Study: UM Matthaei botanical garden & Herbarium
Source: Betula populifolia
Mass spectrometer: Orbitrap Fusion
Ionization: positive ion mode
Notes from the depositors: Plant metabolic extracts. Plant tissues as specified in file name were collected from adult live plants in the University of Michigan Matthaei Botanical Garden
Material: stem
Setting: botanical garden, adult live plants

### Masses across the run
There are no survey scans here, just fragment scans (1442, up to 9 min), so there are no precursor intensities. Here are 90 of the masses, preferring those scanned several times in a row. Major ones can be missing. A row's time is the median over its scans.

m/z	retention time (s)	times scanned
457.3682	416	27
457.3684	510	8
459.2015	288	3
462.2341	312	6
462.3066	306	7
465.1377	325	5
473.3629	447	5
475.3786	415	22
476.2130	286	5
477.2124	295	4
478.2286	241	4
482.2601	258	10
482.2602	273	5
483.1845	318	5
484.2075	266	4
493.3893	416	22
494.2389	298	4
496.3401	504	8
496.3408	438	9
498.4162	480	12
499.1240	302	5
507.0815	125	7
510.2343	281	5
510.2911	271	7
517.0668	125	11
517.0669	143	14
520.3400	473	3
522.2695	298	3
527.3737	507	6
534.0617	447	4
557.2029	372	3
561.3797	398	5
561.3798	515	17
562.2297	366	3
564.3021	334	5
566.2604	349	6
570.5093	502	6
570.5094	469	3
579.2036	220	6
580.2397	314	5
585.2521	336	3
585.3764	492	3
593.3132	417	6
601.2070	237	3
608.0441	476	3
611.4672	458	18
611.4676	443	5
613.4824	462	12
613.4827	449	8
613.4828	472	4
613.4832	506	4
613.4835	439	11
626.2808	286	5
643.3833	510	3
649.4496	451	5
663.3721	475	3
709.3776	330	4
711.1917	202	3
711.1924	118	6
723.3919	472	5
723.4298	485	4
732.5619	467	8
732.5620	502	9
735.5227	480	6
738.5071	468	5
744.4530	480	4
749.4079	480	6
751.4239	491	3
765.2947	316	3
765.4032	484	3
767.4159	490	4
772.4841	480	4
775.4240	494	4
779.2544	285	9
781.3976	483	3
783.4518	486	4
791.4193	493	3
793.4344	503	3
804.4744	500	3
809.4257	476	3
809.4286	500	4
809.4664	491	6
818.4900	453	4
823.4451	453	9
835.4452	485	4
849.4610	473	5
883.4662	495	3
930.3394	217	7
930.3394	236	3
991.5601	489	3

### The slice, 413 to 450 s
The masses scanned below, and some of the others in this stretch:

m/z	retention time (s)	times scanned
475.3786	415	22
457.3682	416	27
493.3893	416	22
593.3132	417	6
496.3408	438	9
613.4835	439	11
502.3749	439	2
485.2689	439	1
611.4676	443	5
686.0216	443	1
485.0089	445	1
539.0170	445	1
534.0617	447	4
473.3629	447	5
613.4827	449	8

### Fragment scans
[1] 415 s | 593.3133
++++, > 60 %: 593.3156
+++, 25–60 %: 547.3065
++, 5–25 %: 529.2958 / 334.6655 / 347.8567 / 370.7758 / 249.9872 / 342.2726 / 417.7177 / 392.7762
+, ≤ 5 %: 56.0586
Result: Precursor loses CH2O2 to 547.3065, CH2O2 + H2O to 529.2958.

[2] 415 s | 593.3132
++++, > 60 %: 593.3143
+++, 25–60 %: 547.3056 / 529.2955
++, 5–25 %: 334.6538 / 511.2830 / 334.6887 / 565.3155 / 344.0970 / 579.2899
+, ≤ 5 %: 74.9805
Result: Formula candidates: C35H45O8+ 0.20.

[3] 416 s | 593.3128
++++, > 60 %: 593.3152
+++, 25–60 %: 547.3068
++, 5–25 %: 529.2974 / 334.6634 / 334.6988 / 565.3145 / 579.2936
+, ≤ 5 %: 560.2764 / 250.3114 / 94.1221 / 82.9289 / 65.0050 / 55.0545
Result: Precursor loses CH2O2 to 547.3068, CH2O2 + H2O to 529.2974. By mass alone: 55.0545 C4H7+. Formula candidates: C35H45O8+ 0.32.

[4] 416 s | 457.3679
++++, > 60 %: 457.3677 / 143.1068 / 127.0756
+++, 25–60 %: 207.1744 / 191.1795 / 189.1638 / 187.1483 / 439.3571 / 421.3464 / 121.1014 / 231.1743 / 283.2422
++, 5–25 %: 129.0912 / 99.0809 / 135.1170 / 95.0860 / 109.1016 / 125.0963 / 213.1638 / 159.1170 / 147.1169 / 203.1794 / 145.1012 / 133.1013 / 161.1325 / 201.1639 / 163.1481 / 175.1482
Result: The ion is C30H49O3+. (p = 1.00).
Peak formulas, by exact mass: 95.0860: C7H11+ | 99.0809: C6H11O+ | 109.1016: C8H13+ | 121.1014: C9H13+ | 125.0963: C8H13O+ | 127.0756: C7H11O2+ | 129.0912: C7H13O2+ | 133.1013: C10H13+ | 135.1170: C10H15+ | 143.1068: C8H15O2+ | 145.1012: C11H13+ | 147.1169: C11H15+ | 159.1170: C12H15+ | 161.1325: C12H17+ | 163.1481: C12H19+ | 175.1482: C13H19+ | 187.1483: C14H19+ | 189.1638: C14H21+ | 191.1795: C14H23+ | 201.1639: C15H21+ | 203.1794: C15H23+ | 207.1744: C14H23O+ | 213.1638: C16H21+ | 231.1743: C16H23O+ | 283.2422: C21H31+ | 421.3464: C30H45O+ loss of 2 H2O | 439.3571: C30H47O2+ loss of H2O | 457.3677: C30H49O3+ (precursor)

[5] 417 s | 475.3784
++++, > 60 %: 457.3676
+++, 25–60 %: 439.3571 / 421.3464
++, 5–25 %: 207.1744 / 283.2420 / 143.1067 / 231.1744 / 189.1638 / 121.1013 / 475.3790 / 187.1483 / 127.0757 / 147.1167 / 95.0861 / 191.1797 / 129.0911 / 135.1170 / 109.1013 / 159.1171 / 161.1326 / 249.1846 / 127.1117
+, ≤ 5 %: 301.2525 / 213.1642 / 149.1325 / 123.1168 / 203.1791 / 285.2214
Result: The ion is C30H51O4+. (p = 0.99).
Peak formulas, by exact mass: 95.0861: C7H11+ | 109.1013: C8H13+ | 121.1013: C9H13+ | 123.1168: C9H15+ | 127.0757: C7H11O2+ | 127.1117: C8H15O+ | 129.0911: C7H13O2+ | 135.1170: C10H15+ | 143.1067: C8H15O2+ | 147.1167: C11H15+ | 149.1325: C11H17+ | 159.1171: C12H15+ | 161.1326: C12H17+ | 187.1483: C14H19+ | 189.1638: C14H21+ | 191.1797: C14H23+ | 203.1791: C15H23+ | 207.1744: C14H23O+ | 213.1642: C16H21+ | 231.1744: C16H23O+ | 249.1846: C16H25O2+ | 283.2420: C21H31+ | 285.2214: C20H29O+ | 301.2525: C21H33O+ | 421.3464: C30H45O+ loss of 3 H2O | 439.3571: C30H47O2+ loss of 2 H2O | 457.3676: C30H49O3+ loss of H2O | 475.3790: C30H51O4+ (precursor)

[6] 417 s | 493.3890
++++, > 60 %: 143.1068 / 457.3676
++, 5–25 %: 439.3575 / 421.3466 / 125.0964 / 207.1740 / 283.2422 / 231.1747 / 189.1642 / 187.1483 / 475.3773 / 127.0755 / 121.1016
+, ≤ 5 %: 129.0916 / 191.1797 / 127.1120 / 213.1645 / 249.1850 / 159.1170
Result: Level 3: related to the [M+H]+ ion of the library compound, CC(C)(O)C1CCC(C)(C2CCC3(C)C2C(O)CC2C4(C)CCC(O)C(C)(C)C4CCC23C)O1, with +O (+15.9949 Da). 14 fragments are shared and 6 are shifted. That gives C30H52O5 ([M+H]+). Treat the relationship as a lead only.
Peak formulas, by exact mass: 121.1016: C9H13+ | 125.0964: C8H13O+ | 127.1120: C8H15O+ | 143.1068: C8H15O2+ | 189.1642: C14H21+ | 191.1797: C14H23+ | 207.1740: C14H23O+ | 231.1747: C16H23O+ | 249.1850: C16H25O2+ | 439.3575: C30H47O2+ loss of 3 H2O | 457.3676: C30H49O3+ loss of 2 H2O | 475.3773: C30H51O4+ loss of H2O

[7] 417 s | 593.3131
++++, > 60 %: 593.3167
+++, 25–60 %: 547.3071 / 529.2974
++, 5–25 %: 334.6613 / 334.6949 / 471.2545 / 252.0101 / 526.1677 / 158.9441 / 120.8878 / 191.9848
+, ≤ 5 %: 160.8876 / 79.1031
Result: Precursor loses CH2O2 to 547.3071, CH2O2 + H2O to 529.2974. Formula candidates: C31H46N4NaO4S+ 0.09.

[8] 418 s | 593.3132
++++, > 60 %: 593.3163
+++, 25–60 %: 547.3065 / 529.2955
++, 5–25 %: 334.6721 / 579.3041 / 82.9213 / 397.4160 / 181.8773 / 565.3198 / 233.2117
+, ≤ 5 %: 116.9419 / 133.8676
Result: Precursor loses CO to 565.3198, CH2O2 to 547.3065, CH2O2 + H2O to 529.2955. Formula candidates: C23H49N2O15+ 0.21.

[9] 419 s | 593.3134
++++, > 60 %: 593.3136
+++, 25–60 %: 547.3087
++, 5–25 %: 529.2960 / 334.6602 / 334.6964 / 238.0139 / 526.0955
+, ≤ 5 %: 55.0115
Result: Precursor loses CH2O2 to 547.3087, CH2O2 + H2O to 529.2960. Formula candidates: C23H49N2O15+ 0.14.

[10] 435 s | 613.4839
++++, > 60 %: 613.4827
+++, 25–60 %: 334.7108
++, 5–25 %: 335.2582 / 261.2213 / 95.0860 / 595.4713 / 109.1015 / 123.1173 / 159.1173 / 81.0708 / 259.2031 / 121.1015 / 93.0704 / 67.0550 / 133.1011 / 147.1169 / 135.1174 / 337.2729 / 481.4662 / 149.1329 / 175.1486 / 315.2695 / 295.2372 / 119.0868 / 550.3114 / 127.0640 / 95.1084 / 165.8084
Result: The ion is C39H65O5+. (p = 0.94). Class: Glycerolipids.
Peak formulas, by exact mass: 67.0550: C5H7+ | 81.0708: C6H9+ | 93.0704: C7H9+ | 95.0860: C7H11+ | 109.1015: C8H13+ | 121.1015: C9H13+ | 123.1173: C9H15+ | 133.1011: C10H13+ | 135.1174: C10H15+ | 147.1169: C11H15+ | 149.1329: C11H17+ | 159.1173: C12H15+ | 175.1486: C13H19+ | 261.2213: C18H29O+ | 315.2695: C22H35O+ | 335.2582: C21H35O3+ | 337.2729: C21H37O3+ | 595.4713: C39H63O4+ loss of H2O | 613.4827: C39H65O5+ (precursor)

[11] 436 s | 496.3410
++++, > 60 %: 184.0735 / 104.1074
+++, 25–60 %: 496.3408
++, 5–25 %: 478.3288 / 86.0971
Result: Fragments are those of a lysophosphatidylcholine. Mass fits LPC 16:0, C24H50NO7P, as [M+H]+. Branching and the place of the chain on the backbone are not determined.
Peak formulas, by exact mass: 86.0971: C5H12N+ | 104.1074: C5H14NO+ | 184.0735: C5H15NO4P+ | 478.3288: C24H49NO6P+ loss of H2O | 496.3408: C24H51NO7P+ (precursor)

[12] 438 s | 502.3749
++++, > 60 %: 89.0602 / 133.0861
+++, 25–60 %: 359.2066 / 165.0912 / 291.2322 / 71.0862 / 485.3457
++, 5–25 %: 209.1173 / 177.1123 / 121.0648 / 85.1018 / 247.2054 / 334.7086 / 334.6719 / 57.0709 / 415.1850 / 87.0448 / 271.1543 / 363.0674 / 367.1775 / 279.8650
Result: Ion C27H52NO7+, likely [M+NH4]+ of C27H48O7; structure open. (p = 0.97). Class: Benzene and substituted derivatives.
Peak formulas, by exact mass: 57.0709: C4H9+ | 71.0862: C5H11+ | 85.1018: C6H13+ | 87.0448: C4H7O2+ | 121.0648: C8H9O+ | 165.0912: C10H13O2+ | 209.1173: C12H17O3+ | 247.2054: C17H27O+ | 271.1543: C14H23O5+ | 359.2066: C18H31O7+ | 485.3457: C27H49O7+ loss of NH3
Candidates for C27H48O7 [M+NH4]+, with the chance of each: CCCCCCC(C)(C)c1ccc(OCCOCCOCCOCCOCCOCCO)cc1, p=0.21 | CCCCCCCCCc1ccc(OCCOCCOCCOCCOCCOCCO)cc1, p=0.14 | none of these, p=0.65

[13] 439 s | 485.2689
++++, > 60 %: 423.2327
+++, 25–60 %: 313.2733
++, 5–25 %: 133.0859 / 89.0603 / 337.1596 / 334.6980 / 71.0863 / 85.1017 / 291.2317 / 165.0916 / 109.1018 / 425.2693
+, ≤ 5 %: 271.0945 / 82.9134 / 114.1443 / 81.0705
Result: By mass alone: 165.0916 C10H13O2+, 109.1018 C8H13+, 89.0603 C4H9O2+, 85.1017 C6H13+, 71.0863 C5H11+.

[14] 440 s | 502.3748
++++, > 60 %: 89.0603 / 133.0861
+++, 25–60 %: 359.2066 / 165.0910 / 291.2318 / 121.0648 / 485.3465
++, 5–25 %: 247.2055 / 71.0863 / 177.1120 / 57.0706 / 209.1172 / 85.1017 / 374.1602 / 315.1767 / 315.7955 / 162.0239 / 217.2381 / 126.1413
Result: Ion C27H52NO7+, likely [M+NH4]+ of C27H48O7; structure open. (p = 0.97). Class: Benzene and substituted derivatives.
Peak formulas, by exact mass: 57.0706: C4H9+ | 71.0863: C5H11+ | 85.1017: C6H13+ | 121.0648: C8H9O+ | 165.0910: C10H13O2+ | 209.1172: C12H17O3+ | 247.2055: C17H27O+ | 359.2066: C18H31O7+ | 485.3465: C27H49O7+ loss of NH3
Candidates for C27H48O7 [M+NH4]+, with the chance of each: CCCCCCC(C)(C)c1ccc(OCCOCCOCCOCCOCCOCCO)cc1, p=0.21 | CCCCCCCCCc1ccc(OCCOCCOCCOCCOCCOCCO)cc1, p=0.14 | none of these, p=0.65

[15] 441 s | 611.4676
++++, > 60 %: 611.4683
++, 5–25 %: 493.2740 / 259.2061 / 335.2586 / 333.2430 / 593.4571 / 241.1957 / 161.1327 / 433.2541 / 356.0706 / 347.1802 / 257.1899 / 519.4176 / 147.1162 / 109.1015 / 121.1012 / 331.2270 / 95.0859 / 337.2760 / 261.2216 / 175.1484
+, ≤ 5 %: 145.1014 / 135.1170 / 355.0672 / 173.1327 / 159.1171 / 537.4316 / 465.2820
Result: The ion is C39H63O5+. (p = 0.92).
Peak formulas, by exact mass: 95.0859: C7H11+ | 109.1015: C8H13+ | 121.1012: C9H13+ | 135.1170: C10H15+ | 145.1014: C11H13+ | 147.1162: C11H15+ | 159.1171: C12H15+ | 161.1327: C12H17+ | 173.1327: C13H17+ | 175.1484: C13H19+ | 241.1957: C18H25+ | 257.1899: C18H25O+ | 259.2061: C18H27O+ | 261.2216: C18H29O+ | 331.2270: C21H31O3+ | 333.2430: C21H33O3+ | 335.2586: C21H35O3+ | 519.4176: C36H55O2+ loss of C3H8O3 | 537.4316: C36H57O3+ loss of C3H6O2 | 593.4571: C39H61O4+ loss of H2O | 611.4683: C39H63O5+ (precursor)

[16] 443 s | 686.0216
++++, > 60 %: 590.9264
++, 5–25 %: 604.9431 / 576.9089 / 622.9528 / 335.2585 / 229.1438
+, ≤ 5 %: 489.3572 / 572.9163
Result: Likely inorganic or metal-containing ion. (p = 0.80)

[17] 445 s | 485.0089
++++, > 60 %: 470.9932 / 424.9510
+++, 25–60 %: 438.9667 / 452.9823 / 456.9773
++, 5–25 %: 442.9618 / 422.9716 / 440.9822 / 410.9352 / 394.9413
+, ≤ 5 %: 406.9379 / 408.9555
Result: Likely inorganic or metal-containing ion. (p = 0.80)

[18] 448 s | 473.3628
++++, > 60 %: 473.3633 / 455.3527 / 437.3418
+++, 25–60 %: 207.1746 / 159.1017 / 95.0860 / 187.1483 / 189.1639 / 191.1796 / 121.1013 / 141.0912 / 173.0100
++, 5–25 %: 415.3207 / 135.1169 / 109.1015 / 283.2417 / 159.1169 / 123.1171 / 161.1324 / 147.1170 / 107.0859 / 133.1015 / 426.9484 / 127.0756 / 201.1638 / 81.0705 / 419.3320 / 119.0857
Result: The ion is C30H49O4+. (p = 1.00).
Peak formulas, by exact mass: 81.0705: C6H9+ | 95.0860: C7H11+ | 107.0859: C8H11+ | 109.1015: C8H13+ | 119.0857: C9H11+ | 121.1013: C9H13+ | 123.1171: C9H15+ | 127.0756: C7H11O2+ | 133.1015: C10H13+ | 135.1169: C10H15+ | 141.0912: C8H13O2+ | 147.1170: C11H15+ | 159.1017: C8H15O3+ | 159.1169: C12H15+ | 161.1324: C12H17+ | 187.1483: C14H19+ | 189.1639: C14H21+ | 191.1796: C14H23+ | 201.1638: C15H21+ | 207.1746: C14H23O+ | 283.2417: C21H31+ | 415.3207: C27H43O3+ loss of C3H6O | 419.3320: C30H43O+ loss of 3 H2O | 437.3418: C30H45O2+ loss of 2 H2O | 455.3527: C30H47O3+ loss of H2O | 473.3633: C30H49O4+ (precursor)

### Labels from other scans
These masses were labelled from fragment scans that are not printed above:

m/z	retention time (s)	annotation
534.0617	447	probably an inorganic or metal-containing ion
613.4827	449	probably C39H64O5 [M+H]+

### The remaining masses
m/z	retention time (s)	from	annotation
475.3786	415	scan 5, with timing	probably [M+H-H2O]+ of the molecule that gives 493.3893 (C30H52O5)
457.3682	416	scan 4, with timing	probably [M+H-2H2O]+ of the molecule that gives 493.3893 (C30H52O5)
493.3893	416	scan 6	probably C30H52O5 [M+H]+
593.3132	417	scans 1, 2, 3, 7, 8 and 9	unknown
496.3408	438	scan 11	LPC 16:0, C24H50NO7P [M+H]+
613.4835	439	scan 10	C39H65O5+
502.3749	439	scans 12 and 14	probably C27H48O7 [M+NH4]+
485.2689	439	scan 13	unknown
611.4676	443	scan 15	C39H63O5+
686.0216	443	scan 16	probably an inorganic or metal-containing ion
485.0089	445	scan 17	probably an inorganic or metal-containing ion
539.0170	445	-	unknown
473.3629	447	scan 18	C30H49O4+

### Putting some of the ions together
- At 416 s, 3 masses probably come from one molecule, C30H52O5: 493.3893 [M+H]+, 475.3786 [M+H-H2O]+ and 457.3682 [M+H-2H2O]+.